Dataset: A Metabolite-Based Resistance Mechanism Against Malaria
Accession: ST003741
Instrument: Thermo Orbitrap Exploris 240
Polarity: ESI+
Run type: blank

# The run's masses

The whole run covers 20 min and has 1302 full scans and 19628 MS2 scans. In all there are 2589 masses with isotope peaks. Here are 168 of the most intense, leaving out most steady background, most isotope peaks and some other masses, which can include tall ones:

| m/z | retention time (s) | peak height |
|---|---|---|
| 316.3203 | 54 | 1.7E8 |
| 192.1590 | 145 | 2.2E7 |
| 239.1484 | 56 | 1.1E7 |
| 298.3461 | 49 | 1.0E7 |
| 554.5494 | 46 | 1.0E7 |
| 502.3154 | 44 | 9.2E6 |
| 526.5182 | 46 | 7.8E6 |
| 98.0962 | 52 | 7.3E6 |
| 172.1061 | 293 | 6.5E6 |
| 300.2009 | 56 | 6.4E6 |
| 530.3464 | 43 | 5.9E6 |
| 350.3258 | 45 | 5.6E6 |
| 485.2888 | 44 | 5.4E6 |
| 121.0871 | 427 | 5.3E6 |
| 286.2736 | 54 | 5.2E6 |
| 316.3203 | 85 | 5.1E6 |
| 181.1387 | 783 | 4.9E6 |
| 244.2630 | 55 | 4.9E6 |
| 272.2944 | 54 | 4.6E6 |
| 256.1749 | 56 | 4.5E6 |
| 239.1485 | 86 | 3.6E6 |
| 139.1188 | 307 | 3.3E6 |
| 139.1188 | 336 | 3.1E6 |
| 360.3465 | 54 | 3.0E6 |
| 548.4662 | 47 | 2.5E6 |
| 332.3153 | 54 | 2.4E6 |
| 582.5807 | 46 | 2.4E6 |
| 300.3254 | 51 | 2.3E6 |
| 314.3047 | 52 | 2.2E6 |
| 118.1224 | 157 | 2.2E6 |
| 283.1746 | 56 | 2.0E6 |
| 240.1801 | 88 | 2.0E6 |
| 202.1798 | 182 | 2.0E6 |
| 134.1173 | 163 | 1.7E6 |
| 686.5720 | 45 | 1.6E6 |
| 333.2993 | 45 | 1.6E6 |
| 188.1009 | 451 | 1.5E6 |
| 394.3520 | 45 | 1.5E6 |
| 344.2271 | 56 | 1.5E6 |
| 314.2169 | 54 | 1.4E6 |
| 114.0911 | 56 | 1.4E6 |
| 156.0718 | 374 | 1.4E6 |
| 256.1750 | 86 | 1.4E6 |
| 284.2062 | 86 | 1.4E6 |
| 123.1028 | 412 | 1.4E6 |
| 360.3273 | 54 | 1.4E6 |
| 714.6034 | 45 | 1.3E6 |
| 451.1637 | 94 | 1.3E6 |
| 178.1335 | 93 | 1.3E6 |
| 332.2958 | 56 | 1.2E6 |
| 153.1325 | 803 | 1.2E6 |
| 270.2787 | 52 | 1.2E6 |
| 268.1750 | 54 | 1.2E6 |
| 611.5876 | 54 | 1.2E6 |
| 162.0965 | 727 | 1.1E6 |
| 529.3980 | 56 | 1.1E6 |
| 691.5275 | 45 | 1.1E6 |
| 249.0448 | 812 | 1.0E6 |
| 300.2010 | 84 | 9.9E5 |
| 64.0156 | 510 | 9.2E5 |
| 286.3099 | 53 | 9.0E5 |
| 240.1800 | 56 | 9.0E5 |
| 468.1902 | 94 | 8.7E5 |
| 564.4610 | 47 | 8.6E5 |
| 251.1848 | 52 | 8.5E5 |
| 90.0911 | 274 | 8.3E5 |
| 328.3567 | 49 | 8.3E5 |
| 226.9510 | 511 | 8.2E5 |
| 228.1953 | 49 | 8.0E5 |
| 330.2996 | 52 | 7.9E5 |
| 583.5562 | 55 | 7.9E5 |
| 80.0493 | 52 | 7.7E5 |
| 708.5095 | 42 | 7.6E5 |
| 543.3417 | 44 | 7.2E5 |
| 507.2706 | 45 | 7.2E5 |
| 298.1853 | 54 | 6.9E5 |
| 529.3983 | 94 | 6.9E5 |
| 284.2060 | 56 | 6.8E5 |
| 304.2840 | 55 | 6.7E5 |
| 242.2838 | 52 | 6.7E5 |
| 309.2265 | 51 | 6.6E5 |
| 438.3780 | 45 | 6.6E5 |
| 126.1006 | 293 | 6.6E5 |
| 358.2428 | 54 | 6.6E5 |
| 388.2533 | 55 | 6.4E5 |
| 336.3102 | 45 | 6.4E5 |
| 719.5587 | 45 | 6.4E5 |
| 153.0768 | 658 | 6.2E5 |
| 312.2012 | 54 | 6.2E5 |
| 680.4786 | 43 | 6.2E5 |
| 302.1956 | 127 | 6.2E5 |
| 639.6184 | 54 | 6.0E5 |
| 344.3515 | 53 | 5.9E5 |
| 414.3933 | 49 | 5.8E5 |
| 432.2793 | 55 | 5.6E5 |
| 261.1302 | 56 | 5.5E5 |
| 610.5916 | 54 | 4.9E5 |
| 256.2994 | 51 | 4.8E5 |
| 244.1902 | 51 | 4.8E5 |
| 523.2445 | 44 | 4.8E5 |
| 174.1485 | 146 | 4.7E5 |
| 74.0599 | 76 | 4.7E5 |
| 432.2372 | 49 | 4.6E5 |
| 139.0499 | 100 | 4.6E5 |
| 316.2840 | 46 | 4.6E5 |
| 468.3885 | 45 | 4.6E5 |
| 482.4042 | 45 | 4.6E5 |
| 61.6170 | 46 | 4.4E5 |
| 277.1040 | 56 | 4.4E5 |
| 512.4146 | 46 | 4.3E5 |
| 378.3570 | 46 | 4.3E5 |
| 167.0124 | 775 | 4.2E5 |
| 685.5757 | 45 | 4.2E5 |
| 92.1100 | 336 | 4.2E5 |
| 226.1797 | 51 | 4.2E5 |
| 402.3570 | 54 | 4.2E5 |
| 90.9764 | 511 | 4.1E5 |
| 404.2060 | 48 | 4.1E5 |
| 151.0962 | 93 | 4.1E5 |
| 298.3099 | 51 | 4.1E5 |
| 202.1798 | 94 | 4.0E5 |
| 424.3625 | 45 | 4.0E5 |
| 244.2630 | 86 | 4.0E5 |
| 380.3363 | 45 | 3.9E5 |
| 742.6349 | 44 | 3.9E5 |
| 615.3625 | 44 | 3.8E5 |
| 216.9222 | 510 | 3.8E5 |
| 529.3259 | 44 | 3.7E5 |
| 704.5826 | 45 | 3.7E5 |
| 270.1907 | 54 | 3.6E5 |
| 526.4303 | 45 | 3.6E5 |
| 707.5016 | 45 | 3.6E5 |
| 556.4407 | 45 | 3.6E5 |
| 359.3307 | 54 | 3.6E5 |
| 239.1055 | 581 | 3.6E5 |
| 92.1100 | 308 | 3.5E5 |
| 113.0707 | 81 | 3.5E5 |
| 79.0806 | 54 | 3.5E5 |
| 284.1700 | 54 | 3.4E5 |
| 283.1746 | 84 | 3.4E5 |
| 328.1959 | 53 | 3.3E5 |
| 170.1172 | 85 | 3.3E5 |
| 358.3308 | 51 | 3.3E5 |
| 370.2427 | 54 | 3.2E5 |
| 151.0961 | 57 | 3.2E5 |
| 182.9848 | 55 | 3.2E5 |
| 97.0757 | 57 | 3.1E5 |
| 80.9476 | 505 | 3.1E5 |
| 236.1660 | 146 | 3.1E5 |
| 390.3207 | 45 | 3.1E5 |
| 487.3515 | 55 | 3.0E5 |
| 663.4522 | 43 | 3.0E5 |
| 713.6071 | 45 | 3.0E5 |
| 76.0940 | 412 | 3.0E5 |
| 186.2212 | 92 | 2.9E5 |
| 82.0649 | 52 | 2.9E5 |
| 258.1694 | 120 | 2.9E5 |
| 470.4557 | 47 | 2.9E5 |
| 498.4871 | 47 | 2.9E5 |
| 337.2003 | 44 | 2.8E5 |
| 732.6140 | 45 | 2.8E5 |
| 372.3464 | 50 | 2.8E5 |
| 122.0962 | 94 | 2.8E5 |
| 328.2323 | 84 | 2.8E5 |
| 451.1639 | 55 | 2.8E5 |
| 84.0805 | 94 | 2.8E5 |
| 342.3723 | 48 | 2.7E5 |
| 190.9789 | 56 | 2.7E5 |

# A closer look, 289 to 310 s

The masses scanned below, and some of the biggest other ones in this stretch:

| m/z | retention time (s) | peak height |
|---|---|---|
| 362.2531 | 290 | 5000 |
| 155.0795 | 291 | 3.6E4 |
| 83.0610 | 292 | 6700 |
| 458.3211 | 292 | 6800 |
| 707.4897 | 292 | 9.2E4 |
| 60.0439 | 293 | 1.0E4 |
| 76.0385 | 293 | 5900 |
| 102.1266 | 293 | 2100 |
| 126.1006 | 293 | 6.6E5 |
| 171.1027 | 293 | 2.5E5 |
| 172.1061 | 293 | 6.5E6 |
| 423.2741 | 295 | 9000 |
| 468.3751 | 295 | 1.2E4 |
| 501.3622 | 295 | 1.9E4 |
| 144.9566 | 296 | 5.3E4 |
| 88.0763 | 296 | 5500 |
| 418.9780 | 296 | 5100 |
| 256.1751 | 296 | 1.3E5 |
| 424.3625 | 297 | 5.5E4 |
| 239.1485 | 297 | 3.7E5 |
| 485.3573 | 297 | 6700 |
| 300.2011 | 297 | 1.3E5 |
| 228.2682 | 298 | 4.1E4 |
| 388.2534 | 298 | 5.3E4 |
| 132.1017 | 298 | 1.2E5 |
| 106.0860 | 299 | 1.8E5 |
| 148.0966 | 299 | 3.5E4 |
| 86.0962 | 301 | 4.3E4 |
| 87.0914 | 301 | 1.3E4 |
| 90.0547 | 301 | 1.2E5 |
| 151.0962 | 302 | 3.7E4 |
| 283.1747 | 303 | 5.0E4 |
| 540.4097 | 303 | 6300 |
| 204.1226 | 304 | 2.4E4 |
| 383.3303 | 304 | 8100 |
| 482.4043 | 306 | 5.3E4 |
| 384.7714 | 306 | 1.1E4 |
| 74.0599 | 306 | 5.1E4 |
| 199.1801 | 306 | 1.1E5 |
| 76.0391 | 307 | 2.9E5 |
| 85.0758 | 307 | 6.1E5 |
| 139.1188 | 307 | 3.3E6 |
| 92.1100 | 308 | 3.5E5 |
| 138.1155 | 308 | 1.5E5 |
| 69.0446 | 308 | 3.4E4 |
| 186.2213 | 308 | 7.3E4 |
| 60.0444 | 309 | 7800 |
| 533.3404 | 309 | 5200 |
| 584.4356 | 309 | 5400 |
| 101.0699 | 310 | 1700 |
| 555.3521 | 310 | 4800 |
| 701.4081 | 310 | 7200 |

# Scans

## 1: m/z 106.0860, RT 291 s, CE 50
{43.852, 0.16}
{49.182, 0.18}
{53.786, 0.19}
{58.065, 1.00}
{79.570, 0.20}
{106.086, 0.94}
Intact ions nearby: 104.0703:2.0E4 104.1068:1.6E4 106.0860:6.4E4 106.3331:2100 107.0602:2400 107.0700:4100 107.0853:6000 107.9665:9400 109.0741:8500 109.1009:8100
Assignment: Likely formula C4H11NO2 ([M+H]+, ion C4H12NO2+). This scan alone may not settle the call. Confidence 0.76.
Chance of each structure:
  0.13 Threoninol, CC(O)C(N)CO as [M+H]+
  0.06 4-Hydroxy-2-butanone, CC(=O)CCO as [M+NH4]+
  0.03 2-aminopropoxymethanol, CC(N)COCO as [M+H]+
  0.78 none of these
Peak assignments:
  58.065 C3H8N+ loss of CH4O2
  106.086 precursor

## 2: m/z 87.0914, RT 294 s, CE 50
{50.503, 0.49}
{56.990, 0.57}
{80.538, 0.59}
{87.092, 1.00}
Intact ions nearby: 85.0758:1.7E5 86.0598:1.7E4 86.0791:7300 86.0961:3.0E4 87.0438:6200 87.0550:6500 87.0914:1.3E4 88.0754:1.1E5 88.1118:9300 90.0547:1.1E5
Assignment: Composition C4H11N2+; not identified further. This scan alone may not settle the call. Much of the strong signal is not assigned to this ion.

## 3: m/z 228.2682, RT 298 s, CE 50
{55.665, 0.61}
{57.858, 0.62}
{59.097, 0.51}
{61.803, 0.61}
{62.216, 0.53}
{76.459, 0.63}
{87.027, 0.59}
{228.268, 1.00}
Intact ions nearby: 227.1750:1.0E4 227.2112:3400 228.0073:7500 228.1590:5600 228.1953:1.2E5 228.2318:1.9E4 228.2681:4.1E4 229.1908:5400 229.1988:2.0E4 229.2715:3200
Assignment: Tentative composition C15H34N+. This scan alone may not settle the call. Much of the strong signal is not assigned to this ion. The spectrum may be mixed.

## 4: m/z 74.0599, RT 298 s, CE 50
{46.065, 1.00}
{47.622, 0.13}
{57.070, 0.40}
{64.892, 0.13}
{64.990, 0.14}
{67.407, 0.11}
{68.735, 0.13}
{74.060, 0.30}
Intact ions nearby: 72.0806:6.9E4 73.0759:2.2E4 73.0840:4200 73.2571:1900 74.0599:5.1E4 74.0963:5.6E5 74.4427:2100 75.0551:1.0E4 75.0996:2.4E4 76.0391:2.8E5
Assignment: Likely formula C3H7NO ([M+H]+, ion C3H8NO+). The spectrum may be mixed.

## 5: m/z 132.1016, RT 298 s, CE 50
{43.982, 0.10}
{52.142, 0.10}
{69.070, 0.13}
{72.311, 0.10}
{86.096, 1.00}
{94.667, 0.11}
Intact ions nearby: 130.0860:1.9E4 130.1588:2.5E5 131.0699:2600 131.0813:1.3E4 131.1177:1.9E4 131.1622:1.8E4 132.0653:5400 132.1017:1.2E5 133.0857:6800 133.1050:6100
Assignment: Likely formula C6H13NO2 ([M+H]+, ion C6H14NO2+). Confidence 0.81.
Chance of each structure for C6H13NO2 [M+H]+:
  0.32 Isoleucine, CCC(C)C(N)C(=O)O
  0.14 Leucine, CC(C)CC(N)C(=O)O
  0.03 Norleucine, CCCCC(N)C(=O)O
  0.51 none of these
Peak assignments:
  69.070 C5H9+ loss of CH5NO2
  86.096 C5H12N+ loss of CH2O2

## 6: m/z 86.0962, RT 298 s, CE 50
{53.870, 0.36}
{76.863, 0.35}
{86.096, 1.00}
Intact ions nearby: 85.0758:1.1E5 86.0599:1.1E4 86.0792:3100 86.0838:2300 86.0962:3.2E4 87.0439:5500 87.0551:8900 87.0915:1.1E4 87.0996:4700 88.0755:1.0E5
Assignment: Composition C5H12N+; not identified further. This scan alone may not settle the call.

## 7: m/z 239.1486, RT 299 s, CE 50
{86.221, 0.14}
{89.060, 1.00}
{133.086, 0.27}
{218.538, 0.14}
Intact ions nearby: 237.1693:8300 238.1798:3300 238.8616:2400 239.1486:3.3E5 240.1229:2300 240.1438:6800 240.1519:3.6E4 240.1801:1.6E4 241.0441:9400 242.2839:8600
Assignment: [M+H]+ of C10H22O6; best candidate, uncertain: pentaethylene glycol, OCCOCCOCCOCCOCCO. This scan alone may not settle the call. Confidence 0.61.
Chance of each structure for C10H22O6 [M+H]+:
  0.61 pentaethylene glycol, OCCOCCOCCOCCOCCO
  0.39 none of these
Peak assignments:
  89.060 C4H9O2+
  133.086 C6H13O3+

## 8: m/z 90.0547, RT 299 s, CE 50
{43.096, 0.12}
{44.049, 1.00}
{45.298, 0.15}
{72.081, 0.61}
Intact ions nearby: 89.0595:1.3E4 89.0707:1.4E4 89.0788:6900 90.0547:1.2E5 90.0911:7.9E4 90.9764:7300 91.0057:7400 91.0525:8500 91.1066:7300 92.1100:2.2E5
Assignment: [M+H]+ of C3H7NO2; best candidate, uncertain: Alanine, CC(N)C(=O)O. Confidence 0.50. Likely class: Carboxylic acids and derivatives.
Chance of each structure for C3H7NO2 [M+H]+:
  0.50 Alanine, CC(N)C(=O)O
  0.13 Sarcosine, CNCC(=O)O
  0.37 none of these
Peak assignments:
  44.049 C2H6N+ loss of CH2O2

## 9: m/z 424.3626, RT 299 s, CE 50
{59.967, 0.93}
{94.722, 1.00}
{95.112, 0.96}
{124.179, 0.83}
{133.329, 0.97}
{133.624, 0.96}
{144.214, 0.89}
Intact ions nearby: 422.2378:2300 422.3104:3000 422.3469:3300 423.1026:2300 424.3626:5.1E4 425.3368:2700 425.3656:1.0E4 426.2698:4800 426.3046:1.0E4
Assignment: Tentative composition C22H50NO6+. This scan alone may not settle the call. Much of the strong signal is not assigned to this ion.

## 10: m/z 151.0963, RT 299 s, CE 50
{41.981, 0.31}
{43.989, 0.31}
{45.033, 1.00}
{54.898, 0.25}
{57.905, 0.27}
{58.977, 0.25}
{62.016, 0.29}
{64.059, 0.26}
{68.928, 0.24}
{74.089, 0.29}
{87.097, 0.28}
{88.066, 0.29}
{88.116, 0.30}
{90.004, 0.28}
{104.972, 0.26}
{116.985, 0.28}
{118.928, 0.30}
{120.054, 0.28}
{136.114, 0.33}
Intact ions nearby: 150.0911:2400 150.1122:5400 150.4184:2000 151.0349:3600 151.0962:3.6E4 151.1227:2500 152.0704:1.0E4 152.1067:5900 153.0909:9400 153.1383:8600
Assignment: Tentative composition C6H15O4+. Much of the strong signal is not assigned to this ion.

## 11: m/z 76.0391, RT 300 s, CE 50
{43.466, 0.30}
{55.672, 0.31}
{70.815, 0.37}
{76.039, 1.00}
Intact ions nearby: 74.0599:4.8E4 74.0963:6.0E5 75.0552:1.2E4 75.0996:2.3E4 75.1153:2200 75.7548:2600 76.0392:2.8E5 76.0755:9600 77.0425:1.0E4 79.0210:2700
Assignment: Composition C2H6NO2+; not identified further. This scan alone may not settle the call.

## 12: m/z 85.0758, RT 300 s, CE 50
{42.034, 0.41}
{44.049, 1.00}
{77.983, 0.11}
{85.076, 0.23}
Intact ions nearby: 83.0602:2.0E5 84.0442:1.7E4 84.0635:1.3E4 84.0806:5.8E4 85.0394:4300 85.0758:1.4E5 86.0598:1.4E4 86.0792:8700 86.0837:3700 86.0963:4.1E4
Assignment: Tentative composition C4H9N2+. Confidence 0.86.
Peak assignments:
  42.034 C2H4N+ loss of C2H5N
  44.049 C2H6N+ loss of C2H3N
  85.076 precursor

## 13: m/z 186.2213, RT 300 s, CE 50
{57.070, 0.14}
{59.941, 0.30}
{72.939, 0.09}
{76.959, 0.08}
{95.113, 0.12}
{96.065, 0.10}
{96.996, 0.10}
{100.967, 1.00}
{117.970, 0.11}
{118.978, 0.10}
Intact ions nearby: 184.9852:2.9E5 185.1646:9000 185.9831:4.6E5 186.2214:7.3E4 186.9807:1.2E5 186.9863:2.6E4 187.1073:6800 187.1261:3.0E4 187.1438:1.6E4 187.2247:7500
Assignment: Tentative composition C12H28N+. This scan alone may not settle the call. Much of the strong signal is not assigned to this ion. The spectrum may be mixed.

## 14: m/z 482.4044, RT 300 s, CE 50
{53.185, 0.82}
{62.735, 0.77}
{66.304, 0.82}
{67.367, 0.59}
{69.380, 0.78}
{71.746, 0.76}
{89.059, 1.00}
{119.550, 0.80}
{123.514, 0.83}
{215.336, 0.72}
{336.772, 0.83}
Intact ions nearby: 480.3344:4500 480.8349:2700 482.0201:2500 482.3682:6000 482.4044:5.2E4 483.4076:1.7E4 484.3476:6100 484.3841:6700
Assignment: Tentative composition C25H56NO7+. This scan alone may not settle the call. Much of the strong signal is not assigned to this ion.

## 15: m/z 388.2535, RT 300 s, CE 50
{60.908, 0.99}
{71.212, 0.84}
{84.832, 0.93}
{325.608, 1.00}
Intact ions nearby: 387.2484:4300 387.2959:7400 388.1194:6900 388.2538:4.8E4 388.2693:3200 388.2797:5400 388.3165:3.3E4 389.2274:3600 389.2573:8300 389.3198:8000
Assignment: Tentative composition C16H38NO9+. This scan alone may not settle the call. Much of the strong signal is not assigned to this ion. The spectrum may be mixed.

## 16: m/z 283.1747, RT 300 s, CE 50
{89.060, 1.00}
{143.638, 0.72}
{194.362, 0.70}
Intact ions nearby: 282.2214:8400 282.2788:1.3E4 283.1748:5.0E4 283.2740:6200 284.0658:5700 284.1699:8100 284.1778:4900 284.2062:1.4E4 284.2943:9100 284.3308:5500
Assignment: Tentative composition C12H27O7+. This scan alone may not settle the call. Much of the strong signal is not assigned to this ion.

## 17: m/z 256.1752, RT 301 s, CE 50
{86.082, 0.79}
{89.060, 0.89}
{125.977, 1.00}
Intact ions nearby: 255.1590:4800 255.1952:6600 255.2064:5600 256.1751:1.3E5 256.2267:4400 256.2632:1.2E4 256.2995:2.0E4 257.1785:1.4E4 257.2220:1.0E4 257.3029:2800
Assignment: Composition C10H26NO6+; not identified further. This ion alone may not settle the call.

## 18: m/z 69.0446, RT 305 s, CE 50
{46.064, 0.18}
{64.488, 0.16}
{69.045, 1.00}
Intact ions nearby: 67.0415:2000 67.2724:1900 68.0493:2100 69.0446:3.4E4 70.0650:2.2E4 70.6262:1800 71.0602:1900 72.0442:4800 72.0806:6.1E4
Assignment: Composition C3H5N2+; not identified further. Possibly formed in the source.

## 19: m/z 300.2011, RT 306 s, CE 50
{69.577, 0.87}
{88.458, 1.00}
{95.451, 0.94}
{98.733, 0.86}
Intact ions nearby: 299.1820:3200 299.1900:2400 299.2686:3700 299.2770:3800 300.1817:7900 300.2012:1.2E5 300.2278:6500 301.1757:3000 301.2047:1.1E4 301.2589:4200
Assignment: Composition C12H30NO7+; not identified further. This scan alone may not settle the call. Much of the strong signal is not assigned to this ion.

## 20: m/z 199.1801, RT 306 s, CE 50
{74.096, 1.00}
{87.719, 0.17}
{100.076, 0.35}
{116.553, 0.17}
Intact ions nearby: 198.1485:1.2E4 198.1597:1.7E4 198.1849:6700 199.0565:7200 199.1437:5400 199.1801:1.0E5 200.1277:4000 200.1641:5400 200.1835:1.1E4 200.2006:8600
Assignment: Likely formula C11H22N2O ([M+H]+, ion C11H23N2O+). Confidence 0.89. Likely class: Organic carbonic acids and derivatives.
Chance of each structure for C11H22N2O [M+H]+:
  0.22 3-cyclohexyl-1,1-diethylurea, CCN(CC)C(=O)NC1CCCCC1
  0.78 none of these
Peak assignments:
  74.096 C4H12N+
  100.076 C5H10NO+ loss of C6H13N

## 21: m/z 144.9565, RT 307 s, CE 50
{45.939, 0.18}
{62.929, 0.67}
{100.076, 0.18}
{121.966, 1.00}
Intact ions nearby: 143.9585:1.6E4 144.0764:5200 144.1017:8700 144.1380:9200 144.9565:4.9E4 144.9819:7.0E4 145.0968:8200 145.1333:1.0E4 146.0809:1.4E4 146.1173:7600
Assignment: Likely inorganic or metal-containing ion. This scan alone may not settle the call. Confidence 0.78. The spectrum may be mixed.

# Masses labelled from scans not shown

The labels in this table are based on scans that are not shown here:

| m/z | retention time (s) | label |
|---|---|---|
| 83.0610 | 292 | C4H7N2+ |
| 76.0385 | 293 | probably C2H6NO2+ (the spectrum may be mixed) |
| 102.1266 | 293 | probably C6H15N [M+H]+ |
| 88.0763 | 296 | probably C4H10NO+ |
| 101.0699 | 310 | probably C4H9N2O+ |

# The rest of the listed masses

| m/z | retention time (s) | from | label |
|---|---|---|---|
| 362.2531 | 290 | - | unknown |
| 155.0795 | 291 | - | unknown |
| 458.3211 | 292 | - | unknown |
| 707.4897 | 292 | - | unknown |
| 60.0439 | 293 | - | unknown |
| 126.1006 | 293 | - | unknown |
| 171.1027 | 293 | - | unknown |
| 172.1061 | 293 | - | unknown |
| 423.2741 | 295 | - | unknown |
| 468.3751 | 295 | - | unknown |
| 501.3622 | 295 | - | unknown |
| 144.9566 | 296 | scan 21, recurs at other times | probably an inorganic or metal-containing ion (perhaps background, or a peak's tail) |
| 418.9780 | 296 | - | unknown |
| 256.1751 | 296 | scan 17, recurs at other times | probably C10H26NO6+ (perhaps background, or a peak's tail) |
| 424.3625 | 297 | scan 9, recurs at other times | tentatively C22H50NO6+ (the spectrum may be mixed) (perhaps background, or a peak's tail) |
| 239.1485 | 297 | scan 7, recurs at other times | tentatively pentaethylene glycol, C10H22O6 [M+H]+, usually a lab contaminant (perhaps background, or a peak's tail) |
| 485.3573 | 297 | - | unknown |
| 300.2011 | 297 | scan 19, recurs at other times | probably C12H30NO7+ (the spectrum may be mixed) (perhaps background, or a peak's tail) |
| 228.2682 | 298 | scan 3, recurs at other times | tentatively C15H34N+ (the spectrum may be mixed) (perhaps background, or a peak's tail) |
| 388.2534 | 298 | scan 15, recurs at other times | tentatively C16H38NO9+ (the spectrum may be mixed) (perhaps background, or a peak's tail) |
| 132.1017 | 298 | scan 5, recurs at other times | probably C6H13NO2 [M+H]+ (perhaps background, or a peak's tail) |
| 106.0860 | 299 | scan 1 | probably C4H11NO2 [M+H]+ |
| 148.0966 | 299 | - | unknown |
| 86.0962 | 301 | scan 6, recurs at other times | probably C5H12N+ (perhaps background, or a peak's tail) |
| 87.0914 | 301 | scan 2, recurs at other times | probably C4H11N2+ (the spectrum may be mixed) (perhaps background, or a peak's tail) |
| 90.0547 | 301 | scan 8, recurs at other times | tentatively Alanine, C3H7NO2 [M+H]+ (perhaps background, or a peak's tail) |
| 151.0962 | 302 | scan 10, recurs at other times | tentatively C6H15O4+ (the spectrum may be mixed) (perhaps background, or a peak's tail) |
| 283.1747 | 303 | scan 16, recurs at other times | tentatively C12H27O7+ (the spectrum may be mixed) (perhaps background, or a peak's tail) |
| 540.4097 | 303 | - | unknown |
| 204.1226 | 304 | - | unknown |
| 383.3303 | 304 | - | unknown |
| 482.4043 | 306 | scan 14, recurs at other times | tentatively C25H56NO7+ (the spectrum may be mixed) (perhaps background, or a peak's tail) |
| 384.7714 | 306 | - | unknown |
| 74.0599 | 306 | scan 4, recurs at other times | probably C3H7NO [M+H]+ (the spectrum may be mixed) (perhaps background, or a peak's tail) |
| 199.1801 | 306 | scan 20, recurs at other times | probably C11H22N2O [M+H]+ (perhaps background, or a peak's tail) |
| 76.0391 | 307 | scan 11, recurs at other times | probably C2H6NO2+ (perhaps background, or a peak's tail) |
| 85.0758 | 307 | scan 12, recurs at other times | tentatively C4H9N2+ (perhaps background, or a peak's tail) |
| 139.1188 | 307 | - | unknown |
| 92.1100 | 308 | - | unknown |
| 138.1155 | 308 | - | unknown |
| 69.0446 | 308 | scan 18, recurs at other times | probably C3H5N2+ (perhaps background, or a peak's tail) |
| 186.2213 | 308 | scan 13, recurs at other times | tentatively C12H28N+ (the spectrum may be mixed) (perhaps background, or a peak's tail) |
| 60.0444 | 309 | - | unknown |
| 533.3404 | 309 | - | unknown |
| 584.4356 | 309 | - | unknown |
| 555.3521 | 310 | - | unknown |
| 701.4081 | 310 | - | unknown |